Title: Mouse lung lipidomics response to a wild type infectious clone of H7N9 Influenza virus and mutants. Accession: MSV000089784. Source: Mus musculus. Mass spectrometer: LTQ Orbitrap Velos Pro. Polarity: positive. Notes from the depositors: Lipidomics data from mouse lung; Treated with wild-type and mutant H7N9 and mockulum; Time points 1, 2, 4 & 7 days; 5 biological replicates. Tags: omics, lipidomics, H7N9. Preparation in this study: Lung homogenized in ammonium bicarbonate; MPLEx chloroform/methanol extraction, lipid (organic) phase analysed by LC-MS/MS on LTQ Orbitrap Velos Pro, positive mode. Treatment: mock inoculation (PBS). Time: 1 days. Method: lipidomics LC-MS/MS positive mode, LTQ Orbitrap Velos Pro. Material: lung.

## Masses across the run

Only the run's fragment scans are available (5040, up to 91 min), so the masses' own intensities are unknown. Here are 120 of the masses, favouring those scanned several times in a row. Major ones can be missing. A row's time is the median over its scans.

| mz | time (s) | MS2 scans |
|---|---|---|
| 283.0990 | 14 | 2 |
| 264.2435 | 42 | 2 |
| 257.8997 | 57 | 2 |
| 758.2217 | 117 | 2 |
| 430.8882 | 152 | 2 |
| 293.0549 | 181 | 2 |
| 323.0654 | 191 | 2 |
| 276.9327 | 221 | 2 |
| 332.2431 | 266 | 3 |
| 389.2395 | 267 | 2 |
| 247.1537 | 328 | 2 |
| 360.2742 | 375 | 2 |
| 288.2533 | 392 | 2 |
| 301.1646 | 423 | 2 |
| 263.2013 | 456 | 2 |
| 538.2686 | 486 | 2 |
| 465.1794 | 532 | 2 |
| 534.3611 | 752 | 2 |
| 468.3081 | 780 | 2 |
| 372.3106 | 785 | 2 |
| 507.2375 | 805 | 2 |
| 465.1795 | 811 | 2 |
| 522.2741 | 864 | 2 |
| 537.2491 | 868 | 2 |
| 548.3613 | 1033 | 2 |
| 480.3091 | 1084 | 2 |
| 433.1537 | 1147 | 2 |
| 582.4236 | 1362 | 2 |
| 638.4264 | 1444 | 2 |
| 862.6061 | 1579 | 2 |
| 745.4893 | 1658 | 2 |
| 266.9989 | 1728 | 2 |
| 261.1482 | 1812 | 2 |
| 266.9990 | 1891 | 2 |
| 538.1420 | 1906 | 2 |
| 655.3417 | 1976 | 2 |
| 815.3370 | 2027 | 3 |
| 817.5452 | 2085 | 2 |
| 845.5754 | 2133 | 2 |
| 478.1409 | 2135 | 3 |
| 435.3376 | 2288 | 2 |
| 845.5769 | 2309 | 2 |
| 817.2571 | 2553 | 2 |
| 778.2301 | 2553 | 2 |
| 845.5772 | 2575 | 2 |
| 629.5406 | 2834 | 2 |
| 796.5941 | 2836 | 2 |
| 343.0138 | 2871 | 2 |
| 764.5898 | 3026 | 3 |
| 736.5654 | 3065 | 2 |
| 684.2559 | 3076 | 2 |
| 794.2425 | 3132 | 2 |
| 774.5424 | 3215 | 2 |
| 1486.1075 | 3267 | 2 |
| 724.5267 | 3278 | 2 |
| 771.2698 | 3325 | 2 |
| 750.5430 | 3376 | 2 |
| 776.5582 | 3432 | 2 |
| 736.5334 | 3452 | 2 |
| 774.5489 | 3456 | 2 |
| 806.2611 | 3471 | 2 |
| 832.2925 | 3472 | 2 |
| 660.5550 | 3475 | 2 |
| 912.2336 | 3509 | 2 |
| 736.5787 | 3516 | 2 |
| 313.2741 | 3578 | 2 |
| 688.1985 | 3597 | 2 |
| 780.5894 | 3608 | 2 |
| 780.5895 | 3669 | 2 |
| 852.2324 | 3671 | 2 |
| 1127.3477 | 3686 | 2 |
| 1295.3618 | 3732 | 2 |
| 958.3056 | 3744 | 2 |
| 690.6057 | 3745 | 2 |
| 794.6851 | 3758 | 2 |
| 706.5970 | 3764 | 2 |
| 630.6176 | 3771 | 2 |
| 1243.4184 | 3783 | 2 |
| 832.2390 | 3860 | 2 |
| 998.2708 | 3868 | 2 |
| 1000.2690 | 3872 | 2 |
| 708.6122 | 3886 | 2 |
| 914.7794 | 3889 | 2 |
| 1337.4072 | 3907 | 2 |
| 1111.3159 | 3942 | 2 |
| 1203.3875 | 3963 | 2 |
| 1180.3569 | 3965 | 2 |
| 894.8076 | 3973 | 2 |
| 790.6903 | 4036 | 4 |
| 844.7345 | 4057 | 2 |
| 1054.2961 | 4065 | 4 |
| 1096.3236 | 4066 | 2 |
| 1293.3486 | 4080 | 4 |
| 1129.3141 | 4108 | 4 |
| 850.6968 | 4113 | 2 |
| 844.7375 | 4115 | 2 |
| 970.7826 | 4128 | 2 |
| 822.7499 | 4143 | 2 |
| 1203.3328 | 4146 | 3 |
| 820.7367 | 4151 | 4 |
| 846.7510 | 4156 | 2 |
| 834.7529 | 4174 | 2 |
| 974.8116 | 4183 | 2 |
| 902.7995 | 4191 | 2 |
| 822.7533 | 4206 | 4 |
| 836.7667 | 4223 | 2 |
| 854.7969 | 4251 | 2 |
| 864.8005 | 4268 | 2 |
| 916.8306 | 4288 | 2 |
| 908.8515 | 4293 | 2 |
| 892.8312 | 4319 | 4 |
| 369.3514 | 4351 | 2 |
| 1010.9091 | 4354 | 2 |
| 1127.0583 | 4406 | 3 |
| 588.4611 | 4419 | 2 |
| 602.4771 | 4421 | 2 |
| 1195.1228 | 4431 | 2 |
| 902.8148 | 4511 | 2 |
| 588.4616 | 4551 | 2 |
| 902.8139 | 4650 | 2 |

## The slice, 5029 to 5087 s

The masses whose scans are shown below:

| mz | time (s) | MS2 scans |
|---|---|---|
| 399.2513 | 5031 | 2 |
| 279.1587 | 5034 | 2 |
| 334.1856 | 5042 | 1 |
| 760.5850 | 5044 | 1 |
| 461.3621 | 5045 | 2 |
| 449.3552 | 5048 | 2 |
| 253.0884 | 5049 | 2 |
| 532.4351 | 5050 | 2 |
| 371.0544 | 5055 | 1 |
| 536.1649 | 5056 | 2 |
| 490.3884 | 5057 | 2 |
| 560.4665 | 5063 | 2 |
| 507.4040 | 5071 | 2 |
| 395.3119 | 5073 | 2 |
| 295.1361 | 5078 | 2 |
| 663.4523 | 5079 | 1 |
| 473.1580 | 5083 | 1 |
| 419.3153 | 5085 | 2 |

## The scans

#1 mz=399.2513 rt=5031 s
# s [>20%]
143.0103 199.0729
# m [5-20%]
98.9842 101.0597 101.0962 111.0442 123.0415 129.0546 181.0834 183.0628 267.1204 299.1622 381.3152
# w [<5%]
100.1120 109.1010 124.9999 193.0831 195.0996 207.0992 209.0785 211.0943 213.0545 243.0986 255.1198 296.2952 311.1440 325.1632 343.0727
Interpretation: [M+H]+ of C18H39O7P; probably Tri(butoxyethyl)phosphate, CCCCOCCOP(=O)(OCCOCCCC)OCCOCCCC or a near isomer. Confidence 0.87. Class: Organic phosphoric acids and derivatives.
Peak assignments: 98.9842 = H4O4P+ | 101.0597 = C5H9O2+ | 101.0962 = C6H13O+ | 111.0442 = C6H7O2+ | 124.9999 = C2H6O4P+ | 129.0546 = C6H9O3+ | 143.0103 = C2H8O5P+ | 199.0729 = C6H16O5P+ | 299.1622 = C12H28O6P+ (C6H12O lost)
Candidates for C18H39O7P [M+H]+, with the chance of each: 0.44 Tri(butoxyethyl)phosphate, CCCCOCCOP(=O)(OCCOCCCC)OCCOCCCC | 0.56 none of these

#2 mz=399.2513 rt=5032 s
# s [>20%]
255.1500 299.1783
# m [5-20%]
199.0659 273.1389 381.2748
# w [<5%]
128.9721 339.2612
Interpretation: [M+H]+ of C18H39O7P, probably Tri(butoxyethyl)phosphate, CCCCOCCOP(=O)(OCCOCCCC)OCCOCCCC. Confidence 0.85. Class: Organic phosphoric acids and derivatives. This scan alone may not settle the call.
Peak assignments: 299.1783 = C16H28O3P+
Candidates for C18H39O7P [M+H]+, with the chance of each: 0.85 Tri(butoxyethyl)phosphate, CCCCOCCOP(=O)(OCCOCCCC)OCCOCCCC | 0.15 none of these

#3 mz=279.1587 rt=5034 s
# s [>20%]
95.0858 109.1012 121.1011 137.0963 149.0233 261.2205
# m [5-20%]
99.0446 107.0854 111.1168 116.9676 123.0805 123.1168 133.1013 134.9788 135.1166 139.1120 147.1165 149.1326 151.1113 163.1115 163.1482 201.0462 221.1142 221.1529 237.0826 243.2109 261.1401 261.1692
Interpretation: Ion C16H23O4+, likely [M+H]+ of C16H22O4; structure open. Confidence 0.84. Class: Benzene and substituted derivatives.
Peak assignments: 95.0858 = C7H11+ (C9H12O4 lost) | 99.0446 = C5H7O2+ (C11H16O2 lost) | 107.0854 = C8H11+ (C8H12O4 lost) | 109.1012 = C8H13+ (C8H10O4 lost) | 111.1168 = C8H15+ (C8H8O4 lost) | 121.1011 = C9H13+ (C7H10O4 lost) | 123.0805 = C8H11O+ (C8H12O3 lost) | 123.1168 = C9H15+ (C7H8O4 lost) | 133.1013 = C10H13+ (C6H10O4 lost) | 135.1166 = C10H15+ (C6H8O4 lost) | 137.0963 = C9H13O+ (C7H10O3 lost) | 139.1120 = C9H15O+ (C7H8O3 lost) | 147.1165 = C11H15+ (C5H8O4 lost) | 149.0233 = C8H5O3+ (C8H18O lost) | 149.1326 = C11H17+ (C5H6O4 lost) | 151.1113 = C10H15O+ (C6H8O3 lost) | 163.1115 = C11H15O+ (C5H8O3 lost) | 163.1482 = C12H19+ (C4H4O4 lost) | 221.1529 = C14H21O2+ (C2H2O2 lost)
Candidates for C16H22O4 [M+H]+, with the chance of each: 0.13 Dibutyl phthalate, CCCCOC(=O)c1ccccc1C(=O)OCCCC | 0.87 none of these

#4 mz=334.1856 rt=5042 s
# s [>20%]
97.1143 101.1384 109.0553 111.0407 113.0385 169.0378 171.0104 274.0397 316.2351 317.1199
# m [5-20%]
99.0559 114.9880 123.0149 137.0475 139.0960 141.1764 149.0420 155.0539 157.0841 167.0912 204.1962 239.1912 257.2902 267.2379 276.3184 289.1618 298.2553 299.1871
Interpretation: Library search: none. Formula: undetermined. Fragments with one fitting formula: 113.0385 C9H5+, 99.0559 C4H7N2O+.

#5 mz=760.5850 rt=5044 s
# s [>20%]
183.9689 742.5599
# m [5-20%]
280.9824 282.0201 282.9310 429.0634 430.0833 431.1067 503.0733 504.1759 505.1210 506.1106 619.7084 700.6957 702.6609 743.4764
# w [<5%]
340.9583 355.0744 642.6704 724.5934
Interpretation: Ion formula C42H83NO8P+; adduct and structure open. This scan alone may not settle the call. Some main peaks are unassigned, so the spectrum may be mixed.

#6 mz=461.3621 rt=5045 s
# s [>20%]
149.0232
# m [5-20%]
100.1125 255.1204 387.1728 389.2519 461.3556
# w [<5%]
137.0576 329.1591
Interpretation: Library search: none. Candidate ion formulas, none certain: C29H49O4+ 0.09. Fragments with one fitting formula: 100.1125 C6H14N+.

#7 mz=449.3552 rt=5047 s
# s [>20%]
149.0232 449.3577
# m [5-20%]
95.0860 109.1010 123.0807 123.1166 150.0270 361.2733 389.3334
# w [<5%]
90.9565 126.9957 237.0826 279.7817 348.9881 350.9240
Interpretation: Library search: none. Formula: undetermined. Fragments with one fitting formula: 123.1166 C9H15+, 123.0807 C8H11O+, 109.1010 C8H13+, 95.0860 C7H11+.

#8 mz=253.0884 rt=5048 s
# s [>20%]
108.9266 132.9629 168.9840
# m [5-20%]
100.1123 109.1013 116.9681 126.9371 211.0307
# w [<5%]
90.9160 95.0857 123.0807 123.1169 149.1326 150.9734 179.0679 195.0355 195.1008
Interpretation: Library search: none. Formula: undetermined. Fragments with one fitting formula: 109.1013 C8H13+.

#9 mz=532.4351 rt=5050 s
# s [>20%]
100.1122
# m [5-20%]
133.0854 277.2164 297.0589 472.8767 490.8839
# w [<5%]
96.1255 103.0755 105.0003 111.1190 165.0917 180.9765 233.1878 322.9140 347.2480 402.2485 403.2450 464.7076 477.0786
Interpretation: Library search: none. Candidate ion formulas, none certain: C33H58NO4+ 0.50. Fragments with one fitting formula: 100.1122 C6H14N+.

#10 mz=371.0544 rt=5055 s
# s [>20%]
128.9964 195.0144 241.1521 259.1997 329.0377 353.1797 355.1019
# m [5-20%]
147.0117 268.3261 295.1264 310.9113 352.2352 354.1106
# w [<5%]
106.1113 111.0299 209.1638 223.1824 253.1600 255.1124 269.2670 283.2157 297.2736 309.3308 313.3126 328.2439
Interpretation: Likely metal adduct ion. This scan alone may not settle the call. Confidence 0.70.

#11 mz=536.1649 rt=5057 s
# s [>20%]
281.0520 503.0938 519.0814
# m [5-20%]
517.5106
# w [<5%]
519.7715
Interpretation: Likely siloxane background ion. This scan alone may not settle the call. Confidence 0.93.

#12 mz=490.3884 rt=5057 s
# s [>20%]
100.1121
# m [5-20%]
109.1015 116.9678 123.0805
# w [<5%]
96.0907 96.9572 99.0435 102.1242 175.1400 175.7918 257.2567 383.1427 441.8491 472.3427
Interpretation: Ion formula C30H52NO4+; adduct and structure open. This scan alone may not settle the call. Confidence 0.95.
Peak assignments: 99.0435 = C5H7O2+ | 100.1121 = C6H14N+ | 109.1015 = C8H13+ | 123.0805 = C8H11O+

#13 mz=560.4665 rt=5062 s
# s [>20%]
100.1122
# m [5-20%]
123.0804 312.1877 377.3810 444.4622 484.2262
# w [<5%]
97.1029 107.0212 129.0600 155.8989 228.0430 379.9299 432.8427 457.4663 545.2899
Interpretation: Best ion formula, uncertain: C35H62NO4+. Confidence 0.76.
Peak assignments: 100.1122 = C6H14N+ | 123.0804 = C8H11O+

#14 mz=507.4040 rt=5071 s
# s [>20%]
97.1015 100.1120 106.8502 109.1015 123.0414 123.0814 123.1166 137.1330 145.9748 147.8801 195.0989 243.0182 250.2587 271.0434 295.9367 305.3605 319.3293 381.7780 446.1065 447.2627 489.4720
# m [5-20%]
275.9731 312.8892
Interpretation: Best ion formula, uncertain: C31H55O5+.

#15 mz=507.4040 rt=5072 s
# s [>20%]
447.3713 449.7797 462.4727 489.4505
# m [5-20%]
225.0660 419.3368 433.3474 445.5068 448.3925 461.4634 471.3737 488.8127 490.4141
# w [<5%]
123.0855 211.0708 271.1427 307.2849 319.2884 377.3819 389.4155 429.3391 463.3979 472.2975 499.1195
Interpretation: Best ion formula, uncertain: C31H55O5+. This scan alone may not settle the call. Some main peaks are unassigned, so the spectrum may be mixed.

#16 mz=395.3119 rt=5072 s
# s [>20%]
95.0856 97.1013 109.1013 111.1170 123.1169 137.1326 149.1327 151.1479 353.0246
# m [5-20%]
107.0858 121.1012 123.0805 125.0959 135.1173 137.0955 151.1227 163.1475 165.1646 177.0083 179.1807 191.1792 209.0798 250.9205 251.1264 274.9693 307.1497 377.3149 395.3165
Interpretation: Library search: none. Formula: undetermined. Fragments with one fitting formula: 163.1475 C12H19+, 151.1479 C11H19+, 151.1227 C9H15N2+, 149.1327 C11H17+, 137.1326 C10H17+, 135.1173 C10H15+, 125.0959 C8H13O+, 123.1169 C9H15+, 123.0805 C8H11O+, 121.1012 C9H13+, 111.1170 C8H15+, 109.1013 C8H13+, 107.0858 C8H11+, 97.1013 C7H13+, 95.0856 C7H11+.

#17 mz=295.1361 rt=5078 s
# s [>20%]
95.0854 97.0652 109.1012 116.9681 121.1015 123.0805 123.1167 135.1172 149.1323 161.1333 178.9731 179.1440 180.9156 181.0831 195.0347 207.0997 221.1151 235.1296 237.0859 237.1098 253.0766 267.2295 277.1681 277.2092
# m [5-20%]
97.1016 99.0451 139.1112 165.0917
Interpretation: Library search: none. Formula: undetermined. Fragments with one fitting formula: 165.0917 C10H13O2+, 149.1323 C11H17+, 135.1172 C10H15+, 123.1167 C9H15+, 123.0805 C8H11O+, 121.1015 C9H13+, 109.1012 C8H13+, 97.1016 C7H13+, 97.0652 C6H9O+, 95.0854 C7H11+.

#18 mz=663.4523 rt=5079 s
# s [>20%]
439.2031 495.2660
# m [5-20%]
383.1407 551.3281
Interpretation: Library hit: Tris(2,4-di-tert-butylphenyl)phosphate; C42H63O4P; [M+H]+; CC(C)(C)c1ccc(OP(=O)(Oc2ccc(C(C)(C)C)cc2C(C)(C)C)Oc2ccc(C(C)(C)C)cc2C(C)(C)C)c(C(C)(C)C)c1. Belongs to Organic phosphoric acids and derivatives.
Peak assignments: 383.1407 = C22H24O4P+ | 439.2031 = C26H32O4P+ | 495.2660 = C30H40O4P+ (C12H24 lost) | 551.3281 = C34H48O4P+ (C8H16 lost)

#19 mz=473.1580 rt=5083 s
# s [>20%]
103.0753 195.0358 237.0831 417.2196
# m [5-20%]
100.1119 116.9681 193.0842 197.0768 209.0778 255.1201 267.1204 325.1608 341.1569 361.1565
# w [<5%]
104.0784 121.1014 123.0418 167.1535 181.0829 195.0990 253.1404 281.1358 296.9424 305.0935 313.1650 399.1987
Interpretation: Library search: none. Formula: undetermined. Fragments with one fitting formula: 103.0753 C5H11O2+, 100.1119 C6H14N+.

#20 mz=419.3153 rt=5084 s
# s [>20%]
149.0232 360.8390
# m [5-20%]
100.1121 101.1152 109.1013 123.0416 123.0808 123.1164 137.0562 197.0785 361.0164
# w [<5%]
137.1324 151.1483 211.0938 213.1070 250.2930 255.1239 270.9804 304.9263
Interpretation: [M+H]+ of C26H42O4; a weak lead is Diisononyl phthalate, CC(C)CCCCCCOC(=O)c1ccccc1C(=O)OCCCCCCC(C)C or something close to it. Confidence 0.55.
Peak assignments: 109.1013 = C8H13+ | 123.0808 = C8H11O+ | 123.1164 = C9H15+ | 137.1324 = C10H17+ | 149.0232 = C8H5O3+ | 151.1483 = C11H19+
Candidates for C26H42O4 [M+H]+, with the chance of each: 0.50 Diisononyl phthalate, CC(C)CCCCCCOC(=O)c1ccccc1C(=O)OCCCCCCC(C)C | 0.50 none of these

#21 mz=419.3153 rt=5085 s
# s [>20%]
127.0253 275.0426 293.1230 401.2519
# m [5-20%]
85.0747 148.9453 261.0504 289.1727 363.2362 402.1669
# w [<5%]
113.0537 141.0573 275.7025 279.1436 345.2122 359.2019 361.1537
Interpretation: Best ion formula, uncertain: C26H43O4+. This scan alone may not settle the call. Some main peaks are unassigned, so the spectrum may be mixed.

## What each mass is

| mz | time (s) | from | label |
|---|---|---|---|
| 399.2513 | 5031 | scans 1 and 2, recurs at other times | likely Tri(butoxyethyl)phosphate or an isomer, C18H39O7P [M+H]+, usually a lab contaminant (perhaps background, or a peak's tail) |
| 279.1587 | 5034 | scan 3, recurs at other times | probably C16H22O4 [M+H]+ (perhaps background, or a peak's tail) |
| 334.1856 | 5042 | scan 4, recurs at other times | unknown (perhaps background, or a peak's tail) |
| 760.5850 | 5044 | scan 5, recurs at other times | probably C42H83NO8P+ (the spectrum may be mixed) (perhaps background, or a peak's tail) |
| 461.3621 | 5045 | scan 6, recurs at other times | unknown (perhaps background, or a peak's tail) |
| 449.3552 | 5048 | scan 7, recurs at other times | unknown (perhaps background, or a peak's tail) |
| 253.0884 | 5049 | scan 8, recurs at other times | unknown (perhaps background, or a peak's tail) |
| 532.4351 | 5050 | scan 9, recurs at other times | unknown (perhaps background, or a peak's tail) |
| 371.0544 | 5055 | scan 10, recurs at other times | probably a metal adduct ion (perhaps background, or a peak's tail) |
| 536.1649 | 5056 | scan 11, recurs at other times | probably a siloxane background ion (perhaps background, or a peak's tail) |
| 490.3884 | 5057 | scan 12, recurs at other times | probably C30H52NO4+ (perhaps background, or a peak's tail) |
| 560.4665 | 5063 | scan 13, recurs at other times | tentatively C35H62NO4+ (perhaps background, or a peak's tail) |
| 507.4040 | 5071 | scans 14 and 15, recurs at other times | tentatively C31H55O5+ (perhaps background, or a peak's tail) |
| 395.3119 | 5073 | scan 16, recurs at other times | unknown (perhaps background, or a peak's tail) |
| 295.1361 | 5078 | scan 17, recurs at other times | unknown (perhaps background, or a peak's tail) |
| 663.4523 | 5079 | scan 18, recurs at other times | putatively Tris(2,4-di-tert-butylphenyl)phosphate, C42H63O4P [M+H]+, usually a lab contaminant (perhaps background, or a peak's tail) |
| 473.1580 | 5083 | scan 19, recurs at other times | unknown (perhaps background, or a peak's tail) |
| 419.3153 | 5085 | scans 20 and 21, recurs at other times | tentatively Diisononyl phthalate or an isomer, C26H42O4 [M+H]+, usually a lab contaminant (perhaps background, or a peak's tail) |